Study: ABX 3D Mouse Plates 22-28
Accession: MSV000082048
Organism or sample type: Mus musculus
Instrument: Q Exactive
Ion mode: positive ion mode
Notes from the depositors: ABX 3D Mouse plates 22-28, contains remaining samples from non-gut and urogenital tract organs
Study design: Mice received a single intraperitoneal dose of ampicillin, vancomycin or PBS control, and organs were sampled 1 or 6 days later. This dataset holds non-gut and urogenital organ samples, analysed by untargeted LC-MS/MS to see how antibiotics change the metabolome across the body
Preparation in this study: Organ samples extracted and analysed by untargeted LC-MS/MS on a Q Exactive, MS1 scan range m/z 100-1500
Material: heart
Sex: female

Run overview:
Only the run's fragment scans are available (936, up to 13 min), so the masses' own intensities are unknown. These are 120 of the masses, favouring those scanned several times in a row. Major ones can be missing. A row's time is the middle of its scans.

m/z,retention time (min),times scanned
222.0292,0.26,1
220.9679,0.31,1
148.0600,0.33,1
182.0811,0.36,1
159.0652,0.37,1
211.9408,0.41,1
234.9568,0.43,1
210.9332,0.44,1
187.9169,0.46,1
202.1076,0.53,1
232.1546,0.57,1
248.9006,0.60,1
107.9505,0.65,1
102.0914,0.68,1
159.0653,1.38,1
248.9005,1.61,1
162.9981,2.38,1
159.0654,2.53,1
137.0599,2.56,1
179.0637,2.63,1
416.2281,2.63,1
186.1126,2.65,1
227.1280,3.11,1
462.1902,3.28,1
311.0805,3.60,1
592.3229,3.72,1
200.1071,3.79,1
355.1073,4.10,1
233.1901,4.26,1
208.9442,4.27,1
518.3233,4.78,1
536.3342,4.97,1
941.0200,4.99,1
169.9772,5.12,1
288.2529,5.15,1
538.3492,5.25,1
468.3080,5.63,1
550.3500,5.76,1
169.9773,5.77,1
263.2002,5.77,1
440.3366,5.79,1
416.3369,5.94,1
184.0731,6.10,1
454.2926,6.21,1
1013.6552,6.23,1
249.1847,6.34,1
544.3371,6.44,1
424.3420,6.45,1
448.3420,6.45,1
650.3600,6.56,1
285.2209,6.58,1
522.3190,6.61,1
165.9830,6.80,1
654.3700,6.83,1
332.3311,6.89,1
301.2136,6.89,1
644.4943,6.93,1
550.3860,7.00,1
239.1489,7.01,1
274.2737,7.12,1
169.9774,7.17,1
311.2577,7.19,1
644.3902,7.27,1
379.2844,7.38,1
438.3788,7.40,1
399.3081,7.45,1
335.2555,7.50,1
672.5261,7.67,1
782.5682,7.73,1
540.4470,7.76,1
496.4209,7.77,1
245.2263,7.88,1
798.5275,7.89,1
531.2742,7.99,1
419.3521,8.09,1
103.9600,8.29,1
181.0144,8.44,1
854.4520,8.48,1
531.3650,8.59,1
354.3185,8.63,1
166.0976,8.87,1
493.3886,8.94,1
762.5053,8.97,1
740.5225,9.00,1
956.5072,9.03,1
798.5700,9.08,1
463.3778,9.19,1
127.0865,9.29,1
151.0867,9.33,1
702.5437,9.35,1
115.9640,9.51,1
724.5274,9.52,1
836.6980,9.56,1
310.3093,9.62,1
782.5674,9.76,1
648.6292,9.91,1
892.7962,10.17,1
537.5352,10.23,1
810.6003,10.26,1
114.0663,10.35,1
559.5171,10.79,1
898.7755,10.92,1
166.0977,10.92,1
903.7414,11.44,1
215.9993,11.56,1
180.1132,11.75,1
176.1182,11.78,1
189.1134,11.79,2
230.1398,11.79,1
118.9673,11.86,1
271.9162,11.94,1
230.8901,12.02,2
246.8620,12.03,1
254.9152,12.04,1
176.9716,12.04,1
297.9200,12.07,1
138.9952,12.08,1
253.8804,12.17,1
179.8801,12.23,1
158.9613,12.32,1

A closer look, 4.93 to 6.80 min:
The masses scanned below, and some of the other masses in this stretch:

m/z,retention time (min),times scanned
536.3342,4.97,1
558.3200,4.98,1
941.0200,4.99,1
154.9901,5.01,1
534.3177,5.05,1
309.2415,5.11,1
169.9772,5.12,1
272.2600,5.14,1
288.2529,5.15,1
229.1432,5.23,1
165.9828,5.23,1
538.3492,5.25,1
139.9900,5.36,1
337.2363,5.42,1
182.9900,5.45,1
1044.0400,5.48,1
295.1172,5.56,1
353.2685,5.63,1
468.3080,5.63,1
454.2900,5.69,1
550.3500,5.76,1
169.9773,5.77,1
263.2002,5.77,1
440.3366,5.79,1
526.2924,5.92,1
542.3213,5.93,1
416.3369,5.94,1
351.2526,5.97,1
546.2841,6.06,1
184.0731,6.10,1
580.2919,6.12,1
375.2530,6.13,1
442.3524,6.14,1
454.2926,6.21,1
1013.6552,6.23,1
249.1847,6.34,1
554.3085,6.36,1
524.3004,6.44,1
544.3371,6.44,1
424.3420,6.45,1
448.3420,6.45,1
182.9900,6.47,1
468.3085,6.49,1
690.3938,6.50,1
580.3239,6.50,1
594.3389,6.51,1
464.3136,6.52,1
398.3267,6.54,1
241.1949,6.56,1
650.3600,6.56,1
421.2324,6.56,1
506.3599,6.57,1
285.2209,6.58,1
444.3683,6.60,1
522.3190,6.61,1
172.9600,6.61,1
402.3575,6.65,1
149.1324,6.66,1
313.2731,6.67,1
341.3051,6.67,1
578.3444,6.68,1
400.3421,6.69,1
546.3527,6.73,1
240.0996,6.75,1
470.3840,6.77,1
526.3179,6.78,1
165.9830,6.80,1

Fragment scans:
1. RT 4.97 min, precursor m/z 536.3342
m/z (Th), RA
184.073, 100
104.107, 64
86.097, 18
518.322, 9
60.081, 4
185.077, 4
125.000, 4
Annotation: A weak lead: LPC 18:2;O, C26H50NO8P, [M+H]+. Estimated probability 0.95.
Peaks:
60.081 C3H10N+
86.097 C5H12N+
104.107 C5H14NO+
184.073 C5H15NO4P+

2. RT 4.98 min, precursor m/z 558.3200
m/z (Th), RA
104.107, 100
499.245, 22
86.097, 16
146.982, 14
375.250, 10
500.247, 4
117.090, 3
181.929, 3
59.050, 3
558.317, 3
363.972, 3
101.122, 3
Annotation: By mass alone: 104.107 C5H14NO+, 86.097 C5H12N+.

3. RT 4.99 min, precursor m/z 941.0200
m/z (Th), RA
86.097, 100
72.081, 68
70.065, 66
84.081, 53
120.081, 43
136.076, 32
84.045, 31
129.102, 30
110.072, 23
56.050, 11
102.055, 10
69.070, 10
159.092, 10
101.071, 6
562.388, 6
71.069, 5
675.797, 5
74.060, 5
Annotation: By mass alone: 159.092 C10H11N2+, 136.076 C8H10NO+, 129.102 C6H13N2O+, 120.081 C8H10N+, 110.072 C5H8N3+, 102.055 C4H8NO2+, 101.071 C4H9N2O+, 86.097 C5H12N+, 84.081 C5H10N+, 84.045 C4H6NO+, 74.060 C3H8NO+, 72.081 C4H10N+, 70.065 C4H8N+, 69.070 C5H9+, 56.050 C3H6N+.

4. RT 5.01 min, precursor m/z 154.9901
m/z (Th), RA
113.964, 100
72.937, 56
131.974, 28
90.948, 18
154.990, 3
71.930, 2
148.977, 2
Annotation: Reads as inorganic or metal-containing ion. Estimated probability 0.80.

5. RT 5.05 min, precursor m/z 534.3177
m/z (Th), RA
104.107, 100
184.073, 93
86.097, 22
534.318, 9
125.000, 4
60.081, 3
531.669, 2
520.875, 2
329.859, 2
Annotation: Probably PC 18:2, C26H48NO8P, as [M+H]+. Estimated probability 0.88.
Peaks:
86.097 C5H12N+
104.107 C5H14NO+
125.000 C2H6O4P+
184.073 C5H15NO4P+
534.318 precursor

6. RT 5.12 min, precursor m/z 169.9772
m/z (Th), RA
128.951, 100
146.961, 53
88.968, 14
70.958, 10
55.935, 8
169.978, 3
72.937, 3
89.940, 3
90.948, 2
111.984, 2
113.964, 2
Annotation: Reads as inorganic or metal-containing ion. Estimated probability 0.80.

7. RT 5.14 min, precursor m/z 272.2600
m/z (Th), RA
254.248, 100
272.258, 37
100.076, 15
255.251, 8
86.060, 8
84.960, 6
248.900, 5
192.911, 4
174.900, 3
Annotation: By mass alone: 100.076 C5H10NO+, 86.060 C4H8NO+.

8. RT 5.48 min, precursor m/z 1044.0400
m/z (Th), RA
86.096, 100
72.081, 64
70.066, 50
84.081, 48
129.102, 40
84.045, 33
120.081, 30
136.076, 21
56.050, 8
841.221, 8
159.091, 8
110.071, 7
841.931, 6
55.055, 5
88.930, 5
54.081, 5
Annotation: By mass alone: 136.076 C8H10NO+, 120.081 C8H10N+, 110.071 C5H8N3+, 86.096 C5H12N+, 84.081 C5H10N+, 84.045 C4H6NO+, 72.081 C4H10N+, 70.066 C4H8N+, 56.050 C3H6N+, 55.055 C4H7+.

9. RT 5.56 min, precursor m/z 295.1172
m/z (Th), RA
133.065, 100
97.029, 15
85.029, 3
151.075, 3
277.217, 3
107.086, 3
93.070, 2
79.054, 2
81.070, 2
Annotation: The ion is C15H19O6+. Estimated probability 1.00.
Peaks:
97.029 C5H5O2+
133.065 C9H9O+

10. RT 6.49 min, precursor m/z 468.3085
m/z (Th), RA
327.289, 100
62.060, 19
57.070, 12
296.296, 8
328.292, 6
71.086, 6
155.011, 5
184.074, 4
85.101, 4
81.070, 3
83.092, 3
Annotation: Level 3: LPE 17:0 | C22H46NO7P | [M+H]+. Branching and the place of the chain on the backbone are not determined.
Peaks:
57.070 C4H9+
62.060 C2H8NO+
71.086 C5H11+
155.011 C3H8O5P+
296.296 C19H38NO+
327.289 C20H39O3+

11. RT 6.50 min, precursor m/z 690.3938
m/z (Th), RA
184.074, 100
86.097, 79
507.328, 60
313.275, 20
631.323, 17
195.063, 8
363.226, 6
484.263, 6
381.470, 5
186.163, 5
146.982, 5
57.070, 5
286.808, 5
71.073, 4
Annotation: The ion is C32H62NNaO11P+. Estimated probability 0.97.
Peaks:
57.070 C4H9+
86.097 C5H12N+
146.982 C2H5NaO4P+
195.063 C8H12NaO4+
484.263 C19H44NNaO9P+
507.328 C27H48NaO7+
631.323 C29H53NaO11P+ (loss of C3H9N)

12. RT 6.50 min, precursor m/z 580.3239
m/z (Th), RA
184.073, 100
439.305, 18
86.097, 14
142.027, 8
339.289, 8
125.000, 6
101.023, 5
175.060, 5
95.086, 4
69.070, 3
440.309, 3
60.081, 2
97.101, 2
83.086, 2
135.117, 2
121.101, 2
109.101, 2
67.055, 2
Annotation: The ion is C27H51NO10P+. Estimated probability 0.99. Class: Glycerophospholipids.
Peaks:
86.097 C5H12N+
101.023 C4H5O3+
125.000 C2H6O4P+
142.027 C2H9NO4P+
175.060 C7H11O5+
184.073 C5H15NO4P+
339.289 C21H39O3+
439.305 C25H43O6+

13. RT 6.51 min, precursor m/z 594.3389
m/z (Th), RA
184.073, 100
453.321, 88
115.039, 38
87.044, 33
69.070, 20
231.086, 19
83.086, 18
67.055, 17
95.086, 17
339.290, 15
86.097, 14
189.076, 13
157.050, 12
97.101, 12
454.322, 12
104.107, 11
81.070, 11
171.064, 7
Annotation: The ion is C28H53NO10P+. Estimated probability 0.96. Class: Glycerophospholipids.
Peaks:
67.055 C5H7+
69.070 C5H9+
81.070 C6H9+
83.086 C6H11+
86.097 C5H12N+
87.044 C4H7O2+
95.086 C7H11+
97.101 C7H13+
104.107 C5H14NO+
115.039 C5H7O3+
157.050 C7H9O4+
171.064 C8H11O4+
184.073 C5H15NO4P+
189.076 C8H13O5+
231.086 C10H15O6+
339.290 C21H39O3+
453.321 C26H45O6+

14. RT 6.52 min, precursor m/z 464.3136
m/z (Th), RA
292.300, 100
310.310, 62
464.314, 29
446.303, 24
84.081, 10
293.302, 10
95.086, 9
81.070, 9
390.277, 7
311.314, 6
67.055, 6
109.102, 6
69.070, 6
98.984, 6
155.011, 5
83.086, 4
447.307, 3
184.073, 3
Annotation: Likely formula C23H46NO6P ([M+H]+, ion C23H47NO6P+). Estimated probability 0.98.
Candidates for C23H46NO6P [M+H]+, with the chance of each:
CCCCCC=CCC=CCCCCCCCCNCCOP(=O)(O)OCC(O)CO (in silico) 0.13
other 0.87
Peaks:
67.055 C5H7+
69.070 C5H9+
81.070 C6H9+
84.081 C5H10N+
95.086 C7H11+
98.984 H4O4P+
109.102 C8H13+
155.011 C3H8O5P+
292.300 C20H38N+
310.310 C20H40NO+
390.277 C20H41NO4P+ (loss of C3H6O2)
446.303 C23H45NO5P+ (loss of H2O)
464.314 precursor

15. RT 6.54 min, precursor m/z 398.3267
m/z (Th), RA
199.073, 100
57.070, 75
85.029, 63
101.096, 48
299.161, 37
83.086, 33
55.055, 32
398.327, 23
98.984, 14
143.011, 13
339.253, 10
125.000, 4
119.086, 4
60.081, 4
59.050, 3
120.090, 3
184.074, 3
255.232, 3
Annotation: CAR 16:1, C23H43NO4, [M+H]+; acylcarnitine by its class-specific fragments. The chain is known only by its carbons and double bonds.
Peaks:
55.055 C4H7+
57.070 C4H9+
83.086 C6H11+
85.029 C4H5O2+
101.096 C6H13O+
339.253 C20H35O4+ (loss of C3H9N)
398.327 precursor

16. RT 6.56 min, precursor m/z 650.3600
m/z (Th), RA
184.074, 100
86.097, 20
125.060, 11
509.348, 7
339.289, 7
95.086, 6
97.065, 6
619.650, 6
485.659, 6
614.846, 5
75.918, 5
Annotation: By mass alone: 125.060 C7H9O2+, 97.065 C6H9O+, 95.086 C7H11+, 86.097 C5H12N+.

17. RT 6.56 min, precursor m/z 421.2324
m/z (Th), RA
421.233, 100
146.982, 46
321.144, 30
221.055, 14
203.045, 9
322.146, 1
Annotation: Likely formula C18H39O7P ([M+Na]+, ion C18H39NaO7P+). Estimated probability 1.00. Class: Organic phosphoric acids and derivatives.
Candidates for C18H39O7P [M+Na]+, with the chance of each:
Tri(butoxyethyl)phosphate, CCCCOCCOP(=O)(OCCOCCCC)OCCOCCCC 0.17
other 0.83
Peaks:
146.982 C2H5NaO4P+
203.045 C6H13NaO4P+
221.055 C6H15NaO5P+
321.144 C12H27NaO6P+
421.233 precursor

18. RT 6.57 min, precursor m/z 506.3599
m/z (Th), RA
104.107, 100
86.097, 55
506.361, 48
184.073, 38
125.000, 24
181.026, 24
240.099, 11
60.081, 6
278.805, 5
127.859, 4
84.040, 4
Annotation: [M+H]+ of LPC O-18:2, C26H52NO6P. Estimated probability 0.93.
Peaks:
60.081 C3H10N+
86.097 C5H12N+
104.107 C5H14NO+
125.000 C2H6O4P+
181.026 C5H10O5P+
184.073 C5H15NO4P+
240.099 C8H19NO5P+
506.361 precursor

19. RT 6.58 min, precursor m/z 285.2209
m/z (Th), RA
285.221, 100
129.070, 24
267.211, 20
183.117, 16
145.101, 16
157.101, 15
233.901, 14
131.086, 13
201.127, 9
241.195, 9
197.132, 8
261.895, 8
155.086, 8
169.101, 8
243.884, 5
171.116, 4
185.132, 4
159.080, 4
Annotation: The ion is C20H29O+. Estimated probability 1.00.
Peaks:
129.070 C10H9+
131.086 C10H11+
145.101 C11H13+
155.086 C12H11+
157.101 C12H13+
159.080 C11H11O+
169.101 C13H13+
171.116 C13H15+
183.117 C14H15+
185.132 C14H17+
197.132 C15H17+ (loss of C5H12O)
201.127 C14H17O+ (loss of C6H12)
241.195 C18H25+ (loss of C2H4O)
267.211 C20H27+ (loss of H2O)
285.221 precursor

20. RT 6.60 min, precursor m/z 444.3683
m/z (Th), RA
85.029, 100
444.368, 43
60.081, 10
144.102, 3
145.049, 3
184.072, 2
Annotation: CAR 18:0;O, C25H49NO5, [M+H]+; acylcarnitine by its class-specific fragments. The places of the oxygens and of any double bond are not determined.
Peaks:
60.081 C3H10N+
85.029 C4H5O2+
444.368 precursor

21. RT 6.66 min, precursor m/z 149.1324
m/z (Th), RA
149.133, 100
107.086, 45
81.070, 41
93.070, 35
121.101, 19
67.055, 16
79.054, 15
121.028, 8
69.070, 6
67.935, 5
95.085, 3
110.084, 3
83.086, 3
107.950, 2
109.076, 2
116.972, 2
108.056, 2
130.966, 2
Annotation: The ion is C11H17+. Estimated probability 1.00.
Peaks:
67.055 C5H7+ (loss of C6H10)
69.070 C5H9+ (loss of C6H8)
79.054 C6H7+ (loss of C5H10)
81.070 C6H9+ (loss of C5H8)
83.086 C6H11+ (loss of C5H6)
93.070 C7H9+ (loss of C4H8)
95.085 C7H11+ (loss of C4H6)
107.086 C8H11+ (loss of C3H6)
121.101 C9H13+ (loss of C2H4)
149.133 precursor

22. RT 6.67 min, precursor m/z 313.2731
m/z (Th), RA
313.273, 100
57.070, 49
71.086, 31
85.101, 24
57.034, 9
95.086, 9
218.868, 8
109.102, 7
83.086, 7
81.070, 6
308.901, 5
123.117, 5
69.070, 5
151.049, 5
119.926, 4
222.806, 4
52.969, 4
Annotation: The ion is C19H37O3+. Estimated probability 1.00. Class: Glycerolipids.
Peaks:
57.034 C3H5O+
57.070 C4H9+
69.070 C5H9+
71.086 C5H11+
81.070 C6H9+
83.086 C6H11+
85.101 C6H13+
95.086 C7H11+
109.102 C8H13+
123.117 C9H15+
313.273 precursor

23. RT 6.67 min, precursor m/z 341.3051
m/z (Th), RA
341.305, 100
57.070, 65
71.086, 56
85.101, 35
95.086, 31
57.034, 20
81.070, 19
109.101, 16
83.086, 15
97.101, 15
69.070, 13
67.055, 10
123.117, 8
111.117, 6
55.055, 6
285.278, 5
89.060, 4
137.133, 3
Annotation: The ion is C21H41O3+. Estimated probability 1.00. Class: Glycerolipids.
Peaks:
55.055 C4H7+
57.034 C3H5O+
57.070 C4H9+
67.055 C5H7+
69.070 C5H9+
71.086 C5H11+
81.070 C6H9+
83.086 C6H11+
85.101 C6H13+
95.086 C7H11+
97.101 C7H13+
109.101 C8H13+
111.117 C8H15+
123.117 C9H15+
137.133 C10H17+
285.278 C18H37O2+ (loss of C3H4O)
341.305 precursor

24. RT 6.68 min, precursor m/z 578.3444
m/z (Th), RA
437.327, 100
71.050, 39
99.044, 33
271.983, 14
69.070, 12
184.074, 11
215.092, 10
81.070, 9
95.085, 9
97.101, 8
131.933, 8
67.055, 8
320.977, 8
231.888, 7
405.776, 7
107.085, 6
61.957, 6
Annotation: The ion is C28H53NO9P+. Estimated probability 0.99. Class: Glycerophospholipids.
Peaks:
67.055 C5H7+
69.070 C5H9+
71.050 C4H7O+
81.070 C6H9+
95.085 C7H11+
97.101 C7H13+
99.044 C5H7O2+
107.085 C8H11+
184.074 C5H15NO4P+
215.092 C10H15O5+
437.327 C26H45O5+

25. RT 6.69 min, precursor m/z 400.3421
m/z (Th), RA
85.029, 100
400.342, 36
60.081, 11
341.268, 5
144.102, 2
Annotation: The ion is C23H46NO4+. Estimated probability 1.00. Class: Fatty Acyls.
Peaks:
60.081 C3H10N+
85.029 C4H5O2+
341.268 C20H37O4+ (loss of C3H9N)
400.342 precursor

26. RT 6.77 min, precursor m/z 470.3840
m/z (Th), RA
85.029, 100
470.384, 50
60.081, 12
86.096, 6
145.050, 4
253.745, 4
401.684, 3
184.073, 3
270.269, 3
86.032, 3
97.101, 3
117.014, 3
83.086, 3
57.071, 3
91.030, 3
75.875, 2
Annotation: [M+H]+ of CAR 20:1;O, C27H51NO5 (rule-based lipid annotation). The places of the oxygens and of any double bond are not determined.
Peaks:
60.081 C3H10N+
85.029 C4H5O2+
86.096 C5H12N+
145.050 C6H9O4+
470.384 precursor

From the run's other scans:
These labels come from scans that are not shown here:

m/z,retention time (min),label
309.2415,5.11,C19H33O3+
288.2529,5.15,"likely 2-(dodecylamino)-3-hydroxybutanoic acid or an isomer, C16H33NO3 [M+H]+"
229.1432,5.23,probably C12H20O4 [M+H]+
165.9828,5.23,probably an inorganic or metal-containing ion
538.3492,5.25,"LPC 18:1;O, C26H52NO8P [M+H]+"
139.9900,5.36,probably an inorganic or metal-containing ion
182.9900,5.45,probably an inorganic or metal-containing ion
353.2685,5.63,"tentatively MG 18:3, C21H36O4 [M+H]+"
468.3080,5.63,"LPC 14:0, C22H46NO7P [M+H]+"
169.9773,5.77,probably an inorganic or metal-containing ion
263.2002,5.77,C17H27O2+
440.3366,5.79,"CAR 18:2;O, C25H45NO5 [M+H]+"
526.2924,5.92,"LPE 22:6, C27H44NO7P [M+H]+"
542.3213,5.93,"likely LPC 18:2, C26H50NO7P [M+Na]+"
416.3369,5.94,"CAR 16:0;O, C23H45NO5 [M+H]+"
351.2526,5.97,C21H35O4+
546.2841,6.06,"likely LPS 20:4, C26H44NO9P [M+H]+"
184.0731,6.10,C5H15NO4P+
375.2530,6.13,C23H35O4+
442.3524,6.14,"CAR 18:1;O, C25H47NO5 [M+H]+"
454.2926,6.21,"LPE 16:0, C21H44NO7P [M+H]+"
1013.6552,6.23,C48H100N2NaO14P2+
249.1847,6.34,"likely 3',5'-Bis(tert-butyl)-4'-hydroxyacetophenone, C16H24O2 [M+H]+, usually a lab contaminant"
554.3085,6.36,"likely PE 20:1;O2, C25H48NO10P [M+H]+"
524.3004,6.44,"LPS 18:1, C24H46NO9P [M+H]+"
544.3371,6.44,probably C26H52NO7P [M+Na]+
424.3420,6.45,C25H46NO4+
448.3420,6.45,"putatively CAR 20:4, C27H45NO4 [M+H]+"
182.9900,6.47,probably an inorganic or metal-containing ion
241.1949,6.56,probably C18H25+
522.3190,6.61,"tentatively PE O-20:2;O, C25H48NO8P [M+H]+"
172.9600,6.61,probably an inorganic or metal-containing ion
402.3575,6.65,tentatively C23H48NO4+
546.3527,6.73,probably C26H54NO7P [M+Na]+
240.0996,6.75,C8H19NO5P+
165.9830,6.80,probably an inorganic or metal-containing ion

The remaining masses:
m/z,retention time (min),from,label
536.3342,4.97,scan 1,"tentatively LPC 18:2;O, C26H50NO8P [M+H]+"
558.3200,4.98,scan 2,unlabelled
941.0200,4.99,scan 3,unlabelled
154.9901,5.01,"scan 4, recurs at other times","probably an inorganic or metal-containing ion (perhaps background, or a peak's tail)"
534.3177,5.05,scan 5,"likely PC 18:2, C26H48NO8P [M+H]+"
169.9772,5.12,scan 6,probably an inorganic or metal-containing ion
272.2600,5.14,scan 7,unlabelled
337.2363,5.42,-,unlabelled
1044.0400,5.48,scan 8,unlabelled
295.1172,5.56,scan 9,C15H19O6+
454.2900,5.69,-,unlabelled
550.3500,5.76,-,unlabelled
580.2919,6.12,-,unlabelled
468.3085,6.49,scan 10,"LPE 17:0, C22H46NO7P [M+H]+"
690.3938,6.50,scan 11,C32H62NNaO11P+
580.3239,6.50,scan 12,C27H51NO10P+
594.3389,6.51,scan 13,C28H53NO10P+
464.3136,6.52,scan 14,probably C23H46NO6P [M+H]+
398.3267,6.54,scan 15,"CAR 16:1, C23H43NO4 [M+H]+"
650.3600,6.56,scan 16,unlabelled
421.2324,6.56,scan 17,probably C18H39O7P [M+Na]+
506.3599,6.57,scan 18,"LPC O-18:2, C26H52NO6P [M+H]+"
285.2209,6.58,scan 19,C20H29O+
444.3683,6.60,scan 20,"CAR 18:0;O, C25H49NO5 [M+H]+"
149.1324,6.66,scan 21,C11H17+
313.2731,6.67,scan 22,C19H37O3+
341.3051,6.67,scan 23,C21H41O3+
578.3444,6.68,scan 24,C28H53NO9P+
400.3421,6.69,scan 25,C23H46NO4+
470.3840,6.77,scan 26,"CAR 20:1;O, C27H51NO5 [M+H]+"
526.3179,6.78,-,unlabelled